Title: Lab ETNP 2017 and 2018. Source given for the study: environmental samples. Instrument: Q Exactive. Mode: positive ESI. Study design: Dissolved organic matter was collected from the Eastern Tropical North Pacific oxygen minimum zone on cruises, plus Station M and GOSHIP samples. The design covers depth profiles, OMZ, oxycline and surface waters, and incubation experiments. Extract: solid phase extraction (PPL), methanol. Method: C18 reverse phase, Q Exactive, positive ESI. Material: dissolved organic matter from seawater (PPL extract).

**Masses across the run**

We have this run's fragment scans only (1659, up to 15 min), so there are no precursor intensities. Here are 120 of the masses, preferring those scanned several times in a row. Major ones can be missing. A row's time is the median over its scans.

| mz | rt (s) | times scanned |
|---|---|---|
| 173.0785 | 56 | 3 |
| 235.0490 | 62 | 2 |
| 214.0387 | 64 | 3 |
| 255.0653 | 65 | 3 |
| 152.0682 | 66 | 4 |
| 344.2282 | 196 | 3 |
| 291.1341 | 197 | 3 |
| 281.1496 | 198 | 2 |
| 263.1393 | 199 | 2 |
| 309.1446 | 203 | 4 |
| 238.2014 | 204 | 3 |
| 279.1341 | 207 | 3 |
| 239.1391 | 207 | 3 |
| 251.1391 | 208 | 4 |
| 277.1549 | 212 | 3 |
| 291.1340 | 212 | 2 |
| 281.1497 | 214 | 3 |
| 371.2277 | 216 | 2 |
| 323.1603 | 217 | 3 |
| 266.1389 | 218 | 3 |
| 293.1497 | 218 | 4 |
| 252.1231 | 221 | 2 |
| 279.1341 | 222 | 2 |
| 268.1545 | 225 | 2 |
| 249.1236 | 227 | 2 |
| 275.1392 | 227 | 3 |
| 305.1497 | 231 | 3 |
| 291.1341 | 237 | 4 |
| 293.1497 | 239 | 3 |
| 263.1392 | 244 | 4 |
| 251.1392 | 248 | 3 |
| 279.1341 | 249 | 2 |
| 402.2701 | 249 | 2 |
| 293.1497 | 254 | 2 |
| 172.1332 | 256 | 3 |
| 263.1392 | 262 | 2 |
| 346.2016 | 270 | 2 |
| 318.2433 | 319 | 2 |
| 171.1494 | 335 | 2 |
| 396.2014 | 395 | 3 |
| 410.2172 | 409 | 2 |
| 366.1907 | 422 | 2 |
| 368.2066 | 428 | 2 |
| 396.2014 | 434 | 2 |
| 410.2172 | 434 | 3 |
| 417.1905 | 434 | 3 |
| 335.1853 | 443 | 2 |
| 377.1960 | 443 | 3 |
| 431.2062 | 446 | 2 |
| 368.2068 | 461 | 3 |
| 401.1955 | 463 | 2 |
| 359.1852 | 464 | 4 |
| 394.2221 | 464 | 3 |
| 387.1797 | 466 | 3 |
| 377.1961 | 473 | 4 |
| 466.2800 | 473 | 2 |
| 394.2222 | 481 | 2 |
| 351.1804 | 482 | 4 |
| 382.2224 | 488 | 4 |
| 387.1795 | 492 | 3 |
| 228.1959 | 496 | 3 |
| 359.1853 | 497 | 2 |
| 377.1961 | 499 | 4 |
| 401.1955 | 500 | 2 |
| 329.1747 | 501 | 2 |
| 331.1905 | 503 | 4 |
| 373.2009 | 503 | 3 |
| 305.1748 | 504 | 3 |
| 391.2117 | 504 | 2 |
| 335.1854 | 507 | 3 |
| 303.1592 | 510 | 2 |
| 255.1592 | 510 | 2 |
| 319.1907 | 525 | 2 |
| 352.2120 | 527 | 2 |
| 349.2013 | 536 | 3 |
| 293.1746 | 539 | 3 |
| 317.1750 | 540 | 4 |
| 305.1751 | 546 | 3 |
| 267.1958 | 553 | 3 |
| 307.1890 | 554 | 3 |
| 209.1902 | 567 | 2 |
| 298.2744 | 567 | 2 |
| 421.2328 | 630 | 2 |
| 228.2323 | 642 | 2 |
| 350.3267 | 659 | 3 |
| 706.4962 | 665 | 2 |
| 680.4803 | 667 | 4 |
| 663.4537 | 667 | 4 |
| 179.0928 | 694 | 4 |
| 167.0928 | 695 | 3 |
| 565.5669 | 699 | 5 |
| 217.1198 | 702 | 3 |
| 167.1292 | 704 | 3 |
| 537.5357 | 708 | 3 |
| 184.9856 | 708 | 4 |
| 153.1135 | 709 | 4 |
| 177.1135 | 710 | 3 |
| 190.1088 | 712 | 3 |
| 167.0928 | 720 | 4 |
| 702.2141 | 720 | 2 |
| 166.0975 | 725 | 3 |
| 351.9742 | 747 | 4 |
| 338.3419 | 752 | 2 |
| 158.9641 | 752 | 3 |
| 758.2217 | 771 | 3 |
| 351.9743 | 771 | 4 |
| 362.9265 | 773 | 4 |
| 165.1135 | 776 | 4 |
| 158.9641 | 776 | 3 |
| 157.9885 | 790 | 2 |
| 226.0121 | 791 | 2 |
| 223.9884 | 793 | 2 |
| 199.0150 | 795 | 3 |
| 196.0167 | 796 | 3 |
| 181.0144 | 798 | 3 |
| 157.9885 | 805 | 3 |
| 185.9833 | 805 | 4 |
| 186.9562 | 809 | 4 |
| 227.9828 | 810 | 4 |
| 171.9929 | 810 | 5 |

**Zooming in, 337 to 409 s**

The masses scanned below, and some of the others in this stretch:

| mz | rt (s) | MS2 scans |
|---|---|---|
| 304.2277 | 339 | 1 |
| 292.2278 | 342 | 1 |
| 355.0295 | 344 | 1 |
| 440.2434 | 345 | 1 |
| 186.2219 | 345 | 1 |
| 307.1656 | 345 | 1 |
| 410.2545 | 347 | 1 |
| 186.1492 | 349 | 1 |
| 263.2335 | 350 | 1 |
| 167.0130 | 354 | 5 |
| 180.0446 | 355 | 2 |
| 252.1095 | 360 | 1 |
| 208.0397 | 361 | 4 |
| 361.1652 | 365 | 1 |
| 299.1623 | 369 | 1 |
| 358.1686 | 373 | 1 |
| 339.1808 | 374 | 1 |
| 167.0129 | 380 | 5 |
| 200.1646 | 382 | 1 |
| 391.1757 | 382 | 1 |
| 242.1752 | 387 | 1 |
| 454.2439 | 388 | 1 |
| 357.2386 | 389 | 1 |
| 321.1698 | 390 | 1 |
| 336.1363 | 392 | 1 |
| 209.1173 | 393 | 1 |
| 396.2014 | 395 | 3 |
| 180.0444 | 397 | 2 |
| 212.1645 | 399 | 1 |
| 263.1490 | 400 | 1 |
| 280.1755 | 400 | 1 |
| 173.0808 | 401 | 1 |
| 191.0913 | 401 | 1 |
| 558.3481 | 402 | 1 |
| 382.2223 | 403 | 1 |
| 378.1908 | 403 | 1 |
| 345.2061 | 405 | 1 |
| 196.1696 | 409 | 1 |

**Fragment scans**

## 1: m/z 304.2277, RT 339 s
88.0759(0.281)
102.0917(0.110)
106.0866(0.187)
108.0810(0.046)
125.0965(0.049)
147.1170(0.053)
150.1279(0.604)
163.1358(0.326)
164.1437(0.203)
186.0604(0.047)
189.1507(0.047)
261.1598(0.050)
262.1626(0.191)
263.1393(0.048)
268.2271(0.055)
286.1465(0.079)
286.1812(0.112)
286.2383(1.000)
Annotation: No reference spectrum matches. No formula scored well. By mass alone: 164.1437 C11H18N+, 150.1279 C10H16N+, 147.1170 C11H15+, 106.0866 C4H12NO2+, 102.0917 C5H12NO+, 88.0759 C4H10NO+.

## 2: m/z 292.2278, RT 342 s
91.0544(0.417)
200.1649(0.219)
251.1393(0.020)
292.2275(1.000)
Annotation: C18H30NO2+; most likely C18H30NO2 as [M]+. No structure assigned.
Fragment ions: 91.0544 = C7H7+ | 200.1649 = C11H22NO2+ (loss of C7H8) | 292.2275 = C18H30NO2+ precursor
Candidates for C18H30NO2 [M]+, with the chance of each: C[N+](C)(CCCCCCCCC(=O)O)Cc1ccccc1 (in silico) (0.13) | something else (0.87)

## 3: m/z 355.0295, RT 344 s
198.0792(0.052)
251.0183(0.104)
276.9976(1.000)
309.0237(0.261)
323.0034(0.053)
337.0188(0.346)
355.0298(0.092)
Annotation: C14H16BrN2O4+; most likely C14H15BrN2O4 as [M+H]+. No structure assigned.
Fragment ions: 251.0183 = C11H12BrN2+ | 276.9976 = C12H10BrN2O+ (loss of C2H6O3) | 309.0237 = C13H14BrN2O2+ (loss of CH2O2) | 323.0034 = C13H12BrN2O3+ (loss of CH4O) | 337.0188 = C14H14BrN2O3+ (loss of H2O) | 355.0298 = C14H16BrN2O4+ precursor

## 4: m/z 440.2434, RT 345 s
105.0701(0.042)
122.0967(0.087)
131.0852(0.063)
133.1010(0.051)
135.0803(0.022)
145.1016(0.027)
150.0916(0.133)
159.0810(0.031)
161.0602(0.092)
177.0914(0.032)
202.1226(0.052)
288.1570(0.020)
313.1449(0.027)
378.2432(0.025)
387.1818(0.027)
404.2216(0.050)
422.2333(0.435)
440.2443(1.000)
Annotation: Ion formula C26H34NO5+; adduct and structure open.
Fragment ions: 105.0701 = C8H9+ | 122.0967 = C8H12N+ | 131.0852 = C10H11+ | 133.1010 = C10H13+ | 135.0803 = C9H11O+ | 145.1016 = C11H13+ | 150.0916 = C9H12NO+ | 159.0810 = C11H11O+ | 161.0602 = C10H9O2+ | 177.0914 = C11H13O2+ | 202.1226 = C13H16NO+ | 313.1449 = C19H21O4+ | 378.2432 = C25H32NO2+ (loss of CH2O3) | 404.2216 = C26H30NO3+ (loss of 2 H2O) | 422.2333 = C26H32NO4+ (loss of H2O) | 440.2443 = C26H34NO5+ precursor

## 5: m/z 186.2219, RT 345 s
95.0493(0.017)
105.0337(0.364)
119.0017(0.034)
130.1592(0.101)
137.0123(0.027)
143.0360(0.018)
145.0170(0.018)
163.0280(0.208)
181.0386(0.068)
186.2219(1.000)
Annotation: Ion formula probably C12H28N+.

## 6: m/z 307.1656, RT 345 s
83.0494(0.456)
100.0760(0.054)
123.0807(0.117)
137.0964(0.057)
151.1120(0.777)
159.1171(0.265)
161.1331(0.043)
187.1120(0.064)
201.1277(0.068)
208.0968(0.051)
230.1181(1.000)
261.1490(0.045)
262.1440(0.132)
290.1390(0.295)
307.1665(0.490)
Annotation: Ion formula C16H23N2O4+; adduct and structure open.
Fragment ions: 83.0494 = C5H7O+ | 100.0760 = C5H10NO+ | 123.0807 = C8H11O+ | 137.0964 = C9H13O+ | 151.1120 = C10H15O+ | 159.1171 = C12H15+ | 161.1331 = C12H17+ | 187.1120 = C13H15O+ | 201.1277 = C14H17O+ | 208.0968 = C11H14NO3+ (loss of C5H9NO) | 230.1181 = C14H16NO2+ (loss of C2H7NO2) | 262.1440 = C15H20NO3+ (loss of CH3NO) | 290.1390 = C16H20NO4+ (loss of NH3) | 307.1665 = C16H23N2O4+ precursor

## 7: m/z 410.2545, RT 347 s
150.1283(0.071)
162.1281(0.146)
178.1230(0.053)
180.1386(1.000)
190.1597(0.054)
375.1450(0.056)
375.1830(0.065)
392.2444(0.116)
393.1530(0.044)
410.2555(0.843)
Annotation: Ion formula probably C22H36NO6+.
Fragment ions: 150.1283 = C10H16N+ | 162.1281 = C11H16N+ | 178.1230 = C11H16NO+ | 180.1386 = C11H18NO+ | 190.1597 = C13H20N+ | 392.2444 = C22H34NO5+ (loss of H2O) | 410.2555 = C22H36NO6+ precursor

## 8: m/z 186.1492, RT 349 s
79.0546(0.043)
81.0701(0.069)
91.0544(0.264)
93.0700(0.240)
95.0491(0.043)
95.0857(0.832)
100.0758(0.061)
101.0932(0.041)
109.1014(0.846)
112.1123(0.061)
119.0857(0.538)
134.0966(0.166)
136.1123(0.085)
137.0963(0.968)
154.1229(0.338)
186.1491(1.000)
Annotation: Ion formula C10H20NO2+; adduct and structure open.
Fragment ions: 79.0546 = C6H7+ | 81.0701 = C6H9+ | 91.0544 = C7H7+ | 93.0700 = C7H9+ | 95.0491 = C6H7O+ | 95.0857 = C7H11+ (loss of C3H9NO2) | 100.0758 = C5H10NO+ (loss of C5H10O) | 109.1014 = C8H13+ (loss of C2H7NO2) | 112.1123 = C7H14N+ (loss of C3H6O2) | 119.0857 = C9H11+ | 134.0966 = C9H12N+ | 136.1123 = C9H14N+ | 137.0963 = C9H13O+ | 154.1229 = C9H16NO+ (loss of CH4O) | 186.1491 = C10H20NO2+ precursor

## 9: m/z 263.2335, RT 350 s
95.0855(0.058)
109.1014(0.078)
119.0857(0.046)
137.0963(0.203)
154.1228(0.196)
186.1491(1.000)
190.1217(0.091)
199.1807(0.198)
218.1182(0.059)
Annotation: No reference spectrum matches. Ranked ion formulas (unconfirmed): C13H31N2O3+, score 0.17.

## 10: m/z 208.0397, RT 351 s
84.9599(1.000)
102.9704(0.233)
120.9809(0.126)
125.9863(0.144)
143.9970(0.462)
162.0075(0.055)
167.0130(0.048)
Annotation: Probably not a sample metabolite as such: calcium adduct ion, CaC7H10N3O2+.

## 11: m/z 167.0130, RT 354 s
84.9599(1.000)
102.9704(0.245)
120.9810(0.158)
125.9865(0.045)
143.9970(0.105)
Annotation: Likely inorganic or metal-containing ion.

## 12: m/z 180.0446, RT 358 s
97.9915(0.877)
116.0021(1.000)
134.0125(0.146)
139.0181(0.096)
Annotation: Probably not a sample metabolite as such: calcium adduct ion, CaC6H10N3O+.

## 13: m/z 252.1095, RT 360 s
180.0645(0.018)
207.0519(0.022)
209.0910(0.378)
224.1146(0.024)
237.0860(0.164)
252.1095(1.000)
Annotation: Ion formula probably C10H14N5O3+.
Fragment ions: 207.0519 = C8H7N4O3+ (loss of C2H7N) | 209.0910 = C8H11N5O2+• | 224.1146 = C9H14N5O2+ (loss of CO) | 237.0860 = C9H11N5O3+• | 252.1095 = C10H14N5O3+ precursor

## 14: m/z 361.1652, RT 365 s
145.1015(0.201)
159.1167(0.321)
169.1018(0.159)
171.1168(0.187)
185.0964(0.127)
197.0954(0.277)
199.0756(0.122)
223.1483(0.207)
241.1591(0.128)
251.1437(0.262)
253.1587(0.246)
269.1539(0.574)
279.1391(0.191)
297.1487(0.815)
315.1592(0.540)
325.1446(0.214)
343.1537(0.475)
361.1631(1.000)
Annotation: C20H25O6+; most likely C20H24O6 as [M+H]+. No structure assigned.
Fragment ions: 145.1015 = C11H13+ | 159.1167 = C12H15+ | 169.1018 = C13H13+ | 171.1168 = C13H15+ | 185.0964 = C13H13O+ | 197.0954 = C14H13O+ | 199.0756 = C13H11O2+ | 223.1483 = C17H19+ | 241.1591 = C17H21O+ | 251.1437 = C18H19O+ | 253.1587 = C18H21O+ | 269.1539 = C18H21O2+ (loss of C2H4O4) | 279.1391 = C19H19O2+ | 297.1487 = C19H21O3+ (loss of CH2O2 + H2O) | 315.1592 = C19H23O4+ (loss of CH2O2) | 325.1446 = C20H21O4+ (loss of 2 H2O) | 343.1537 = C20H23O5+ (loss of H2O) | 361.1631 = C20H25O6+ precursor
Candidates for C20H24O6 [M+H]+, with the chance of each: teucrin H-2, CC1CC(O)C23COC(=O)C2CCCC3C12CC(c1ccoc1)OC2=O (0.15) | CC1CCC2(C)C3(C)C(=O)OC2(CC3O)C12CC(c1ccoc1)OC2=O (in silico) (0.03) | something else (0.82)

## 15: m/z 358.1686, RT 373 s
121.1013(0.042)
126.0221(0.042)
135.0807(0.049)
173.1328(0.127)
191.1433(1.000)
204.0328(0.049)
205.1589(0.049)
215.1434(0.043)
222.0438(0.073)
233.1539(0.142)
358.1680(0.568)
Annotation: Ion formula probably C17H28NO5S+.
Fragment ions: 121.1013 = C9H13+ | 126.0221 = C2H8NO3S+ | 135.0807 = C9H11O+ | 173.1328 = C13H17+ | 191.1433 = C13H19O+ | 204.0328 = C7H10NO4S+ | 205.1589 = C14H21O+ | 215.1434 = C15H19O+ | 222.0438 = C7H12NO5S+ | 233.1539 = C15H21O2+ | 358.1680 = C17H28NO5S+ precursor

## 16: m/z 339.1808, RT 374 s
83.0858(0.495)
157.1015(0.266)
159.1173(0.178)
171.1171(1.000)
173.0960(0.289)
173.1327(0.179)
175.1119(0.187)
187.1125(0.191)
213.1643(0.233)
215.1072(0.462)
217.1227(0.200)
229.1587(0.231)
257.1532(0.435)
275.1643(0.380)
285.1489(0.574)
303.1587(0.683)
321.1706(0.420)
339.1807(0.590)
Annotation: C18H27O6+; most likely C18H26O6 as [M+H]+. No structure assigned.
Fragment ions: 83.0858 = C6H11+ | 157.1015 = C12H13+ | 159.1173 = C12H15+ | 171.1171 = C13H15+ | 173.0960 = C12H13O+ | 173.1327 = C13H17+ | 175.1119 = C12H15O+ | 187.1125 = C13H15O+ | 213.1643 = C16H21+ | 217.1227 = C14H17O2+ | 229.1587 = C16H21O+ | 257.1532 = C17H21O2+ | 275.1643 = C17H23O3+ (loss of CH2O2 + H2O) | 285.1489 = C18H21O3+ (loss of 3 H2O) | 303.1587 = C18H23O4+ (loss of 2 H2O) | 321.1706 = C18H25O5+ (loss of H2O) | 339.1807 = C18H27O6+ precursor

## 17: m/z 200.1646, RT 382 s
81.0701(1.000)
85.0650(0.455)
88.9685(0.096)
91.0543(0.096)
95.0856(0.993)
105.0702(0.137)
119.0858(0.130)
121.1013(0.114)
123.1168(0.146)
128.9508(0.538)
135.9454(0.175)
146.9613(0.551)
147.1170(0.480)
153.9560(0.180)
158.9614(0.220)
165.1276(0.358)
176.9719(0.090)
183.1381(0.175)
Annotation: Ion formula C11H22NO2+; adduct and structure open.
Fragment ions: 81.0701 = C6H9+ | 85.0650 = C5H9O+ | 91.0543 = C7H7+ | 95.0856 = C7H11+ | 105.0702 = C8H9+ | 119.0858 = C9H11+ | 121.1013 = C9H13+ | 123.1168 = C9H15+ (loss of C2H7NO2) | 147.1170 = C11H15+ (loss of 2 H2O + NH3) | 165.1276 = C11H17O+ (loss of H2O + NH3) | 183.1381 = C11H19O2+ (loss of NH3)

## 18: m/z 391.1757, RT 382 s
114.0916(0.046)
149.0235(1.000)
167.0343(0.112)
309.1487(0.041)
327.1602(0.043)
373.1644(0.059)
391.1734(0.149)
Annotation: C21H27O7+; most likely C21H26O7 as [M+H]+. No structure assigned.
Fragment ions: 149.0235 = C8H5O3+ | 167.0343 = C8H7O4+ | 309.1487 = C20H21O3+ | 327.1602 = C20H23O4+ (loss of CH2O2 + H2O) | 373.1644 = C21H25O6+ (loss of H2O) | 391.1734 = C21H27O7+ precursor

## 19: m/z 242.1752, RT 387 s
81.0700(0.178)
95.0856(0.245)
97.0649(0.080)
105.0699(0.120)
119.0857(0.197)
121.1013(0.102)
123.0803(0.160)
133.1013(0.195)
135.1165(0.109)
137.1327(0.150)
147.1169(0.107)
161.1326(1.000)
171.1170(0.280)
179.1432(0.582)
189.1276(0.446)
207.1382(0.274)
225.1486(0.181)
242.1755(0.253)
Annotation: Ion formula C13H24NO3+; adduct and structure open.
Fragment ions: 81.0700 = C6H9+ | 95.0856 = C7H11+ | 97.0649 = C6H9O+ | 105.0699 = C8H9+ | 119.0857 = C9H11+ | 121.1013 = C9H13+ | 123.0803 = C8H11O+ | 133.1013 = C10H13+ | 135.1165 = C10H15+ | 137.1327 = C10H17+ | 147.1169 = C11H15+ | 161.1326 = C12H17+ | 171.1170 = C13H15+ | 179.1432 = C12H19O+ (loss of CH5NO2) | 189.1276 = C13H17O+ (loss of 2 H2O + NH3) | 207.1382 = C13H19O2+ (loss of H2O + NH3) | 225.1486 = C13H21O3+ (loss of NH3) | 242.1755 = C13H24NO3+ precursor

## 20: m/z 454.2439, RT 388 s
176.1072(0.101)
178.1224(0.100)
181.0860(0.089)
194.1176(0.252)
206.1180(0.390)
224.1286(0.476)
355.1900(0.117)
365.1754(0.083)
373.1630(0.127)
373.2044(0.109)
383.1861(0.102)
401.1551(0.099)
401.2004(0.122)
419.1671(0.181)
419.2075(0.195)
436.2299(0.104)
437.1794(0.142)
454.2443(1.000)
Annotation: Ion formula probably C23H36NO8+.
Fragment ions: 176.1072 = C11H14NO+ | 178.1224 = C11H16NO+ | 181.0860 = C10H13O3+ | 194.1176 = C11H16NO2+ | 206.1180 = C12H16NO2+ | 224.1286 = C12H18NO3+ | 355.1900 = C22H27O4+ | 365.1754 = C23H25O4+ | 383.1861 = C23H27O5+ | 419.2075 = C23H31O7+ (loss of H2O + NH3) | 454.2443 = C23H36NO8+ precursor

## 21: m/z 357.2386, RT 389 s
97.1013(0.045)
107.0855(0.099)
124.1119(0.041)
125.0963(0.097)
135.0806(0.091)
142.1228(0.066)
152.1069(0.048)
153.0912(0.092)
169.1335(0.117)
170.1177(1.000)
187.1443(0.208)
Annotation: C18H33N2O5+; most likely C18H32N2O5 as [M+H]+. No structure assigned.
Fragment ions: 97.1013 = C7H13+ | 107.0855 = C8H11+ | 124.1119 = C8H14N+ | 125.0963 = C8H13O+ | 135.0806 = C9H11O+ | 142.1228 = C8H16NO+ | 152.1069 = C9H14NO+ | 153.0912 = C9H13O2+ | 169.1335 = C9H17N2O+ | 170.1177 = C9H16NO2+ | 187.1443 = C9H19N2O2+
Candidates for C18H32N2O5 [M+H]+, with the chance of each: NC(=O)CCCCCCCC(=O)NC(=O)CCCCCCCC(=O)O (in silico) (0.19) | something else (0.81)

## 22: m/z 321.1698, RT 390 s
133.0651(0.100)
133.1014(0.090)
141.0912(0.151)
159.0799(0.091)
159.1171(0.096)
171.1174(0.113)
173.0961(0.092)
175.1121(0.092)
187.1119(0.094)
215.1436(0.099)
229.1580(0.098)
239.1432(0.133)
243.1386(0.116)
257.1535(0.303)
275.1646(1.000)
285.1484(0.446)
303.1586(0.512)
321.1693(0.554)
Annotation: C18H25O5+; most likely C18H24O5 as [M+H]+. No structure assigned.
Fragment ions: 133.0651 = C9H9O+ | 133.1014 = C10H13+ | 141.0912 = C8H13O2+ | 159.0799 = C11H11O+ | 159.1171 = C12H15+ | 171.1174 = C13H15+ | 173.0961 = C12H13O+ | 175.1121 = C12H15O+ | 187.1119 = C13H15O+ | 215.1436 = C15H19O+ | 229.1580 = C16H21O+ (loss of C2H4O4) | 239.1432 = C17H19O+ | 243.1386 = C16H19O2+ (loss of C2H6O3) | 257.1535 = C17H21O2+ (loss of CH2O2 + H2O) | 275.1646 = C17H23O3+ (loss of CH2O2) | 285.1484 = C18H21O3+ (loss of 2 H2O) | 303.1586 = C18H23O4+ (loss of H2O) | 321.1693 = C18H25O5+ precursor

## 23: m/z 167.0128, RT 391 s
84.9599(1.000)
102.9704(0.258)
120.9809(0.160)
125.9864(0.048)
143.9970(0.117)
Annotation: Likely inorganic or metal-containing ion.

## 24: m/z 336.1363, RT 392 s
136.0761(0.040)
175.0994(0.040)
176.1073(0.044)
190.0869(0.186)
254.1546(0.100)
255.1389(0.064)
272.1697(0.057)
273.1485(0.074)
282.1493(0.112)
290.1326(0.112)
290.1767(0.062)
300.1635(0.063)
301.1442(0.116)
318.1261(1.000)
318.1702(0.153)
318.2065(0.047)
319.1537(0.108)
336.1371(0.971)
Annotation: C18H23ClNO3+; most likely C18H22ClNO3 as [M+H]+. No structure assigned.
Fragment ions: 136.0761 = C8H10NO+ | 176.1073 = C11H14NO+ | 190.0869 = C11H12NO2+ | 254.1546 = C17H20NO+ (loss of CH3ClO2) | 255.1389 = C17H19O2+ (loss of CH4ClNO) | 273.1485 = C17H21O3+ (loss of CH2ClN) | 282.1493 = C18H20NO2+ | 318.1261 = C18H21ClNO2+ (loss of H2O) | 336.1371 = C18H23ClNO3+ precursor

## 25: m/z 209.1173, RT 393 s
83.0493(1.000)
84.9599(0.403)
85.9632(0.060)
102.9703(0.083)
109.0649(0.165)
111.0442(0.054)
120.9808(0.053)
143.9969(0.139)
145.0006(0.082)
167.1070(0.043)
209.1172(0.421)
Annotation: Ion formula C12H17O3+; adduct and structure open.
Fragment ions: 83.0493 = C5H7O+ | 109.0649 = C7H9O+ | 111.0442 = C6H7O2+ (loss of C6H10O) | 167.1070 = C10H15O2+ (loss of C2H2O) | 209.1172 = C12H17O3+ precursor

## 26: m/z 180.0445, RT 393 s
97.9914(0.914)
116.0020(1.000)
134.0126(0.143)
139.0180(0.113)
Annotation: Probably not a sample metabolite as such: calcium adduct ion, CaC6H10N3O+.

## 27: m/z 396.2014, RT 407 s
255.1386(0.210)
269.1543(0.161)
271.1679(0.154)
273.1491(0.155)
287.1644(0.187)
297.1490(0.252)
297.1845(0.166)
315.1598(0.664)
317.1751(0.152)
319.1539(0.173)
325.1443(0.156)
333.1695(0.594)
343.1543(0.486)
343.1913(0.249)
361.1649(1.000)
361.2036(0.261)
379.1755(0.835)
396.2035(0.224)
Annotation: C20H30NO7+; most likely C20H26O7 as [M+NH4]+. No structure assigned.
Fragment ions: 255.1386 = C17H19O2+ | 269.1543 = C18H21O2+ | 273.1491 = C17H21O3+ | 287.1644 = C18H23O3+ | 297.1490 = C19H21O3+ | 315.1598 = C19H23O4+ | 317.1751 = C19H25O4+ (loss of CH5NO3) | 319.1539 = C18H23O5+ (loss of C2H7NO2) | 325.1443 = C20H21O4+ | 333.1695 = C19H25O5+ (loss of CH5NO2) | 343.1543 = C20H23O5+ (loss of 2 H2O + NH3) | 361.1649 = C20H25O6+ (loss of H2O + NH3) | 379.1755 = C20H27O7+ (loss of NH3) | 396.2035 = C20H30NO7+ precursor

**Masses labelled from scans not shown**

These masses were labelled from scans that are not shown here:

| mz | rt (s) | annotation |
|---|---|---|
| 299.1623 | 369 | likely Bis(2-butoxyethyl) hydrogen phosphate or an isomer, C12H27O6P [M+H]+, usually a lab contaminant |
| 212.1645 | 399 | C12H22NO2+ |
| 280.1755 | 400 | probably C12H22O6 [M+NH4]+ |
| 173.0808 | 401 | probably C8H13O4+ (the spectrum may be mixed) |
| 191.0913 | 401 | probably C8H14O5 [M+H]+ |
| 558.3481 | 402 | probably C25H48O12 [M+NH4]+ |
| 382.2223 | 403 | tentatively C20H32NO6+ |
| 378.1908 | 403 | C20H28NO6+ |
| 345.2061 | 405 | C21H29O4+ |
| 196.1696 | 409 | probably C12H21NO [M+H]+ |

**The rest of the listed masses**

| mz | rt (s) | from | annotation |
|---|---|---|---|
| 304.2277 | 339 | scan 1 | unknown |
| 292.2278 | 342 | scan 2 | probably C18H30NO2 [M]+ |
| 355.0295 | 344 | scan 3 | probably C14H15BrN2O4 [M+H]+ |
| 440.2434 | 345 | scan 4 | C26H34NO5+ |
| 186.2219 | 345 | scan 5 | tentatively C12H28N+ |
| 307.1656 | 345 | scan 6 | C16H23N2O4+ |
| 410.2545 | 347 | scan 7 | tentatively C22H36NO6+ |
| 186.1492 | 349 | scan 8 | C10H20NO2+ |
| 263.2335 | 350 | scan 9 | unknown |
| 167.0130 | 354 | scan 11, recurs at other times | probably an inorganic or metal-containing ion (perhaps background, or a peak's tail) |
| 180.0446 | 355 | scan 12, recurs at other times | probably a calcium adduct ion (perhaps background, or a peak's tail) |
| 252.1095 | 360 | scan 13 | tentatively C10H14N5O3+ |
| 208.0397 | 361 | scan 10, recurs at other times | probably a calcium adduct ion (perhaps background, or a peak's tail) |
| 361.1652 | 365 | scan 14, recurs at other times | probably C20H24O6 [M+H]+ (perhaps background, or a peak's tail) |
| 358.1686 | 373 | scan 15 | tentatively C17H28NO5S+ |
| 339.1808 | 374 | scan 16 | probably C18H26O6 [M+H]+ |
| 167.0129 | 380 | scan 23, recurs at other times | probably an inorganic or metal-containing ion (perhaps background, or a peak's tail) |
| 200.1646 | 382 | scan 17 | C11H22NO2+ |
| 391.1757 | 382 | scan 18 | probably C21H26O7 [M+H]+ |
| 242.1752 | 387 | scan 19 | C13H24NO3+ |
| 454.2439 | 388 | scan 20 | tentatively C23H36NO8+ |
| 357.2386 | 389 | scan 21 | probably C18H32N2O5 [M+H]+ |
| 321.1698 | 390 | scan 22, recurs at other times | probably C18H24O5 [M+H]+ (perhaps background, or a peak's tail) |
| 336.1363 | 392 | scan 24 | probably C18H22ClNO3 [M+H]+ |
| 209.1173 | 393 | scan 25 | C12H17O3+ |
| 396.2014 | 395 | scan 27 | probably C20H26O7 [M+NH4]+ |
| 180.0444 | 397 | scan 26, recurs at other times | probably a calcium adduct ion (perhaps background, or a peak's tail) |
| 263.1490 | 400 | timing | probably [M+H]+ of the molecule that gives 280.1755 (C12H22O6) |

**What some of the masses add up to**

- At 400 s, 2 masses probably come from one molecule, C12H22O6: 280.1755 [M+NH4]+ and 263.1490 [M+H]+.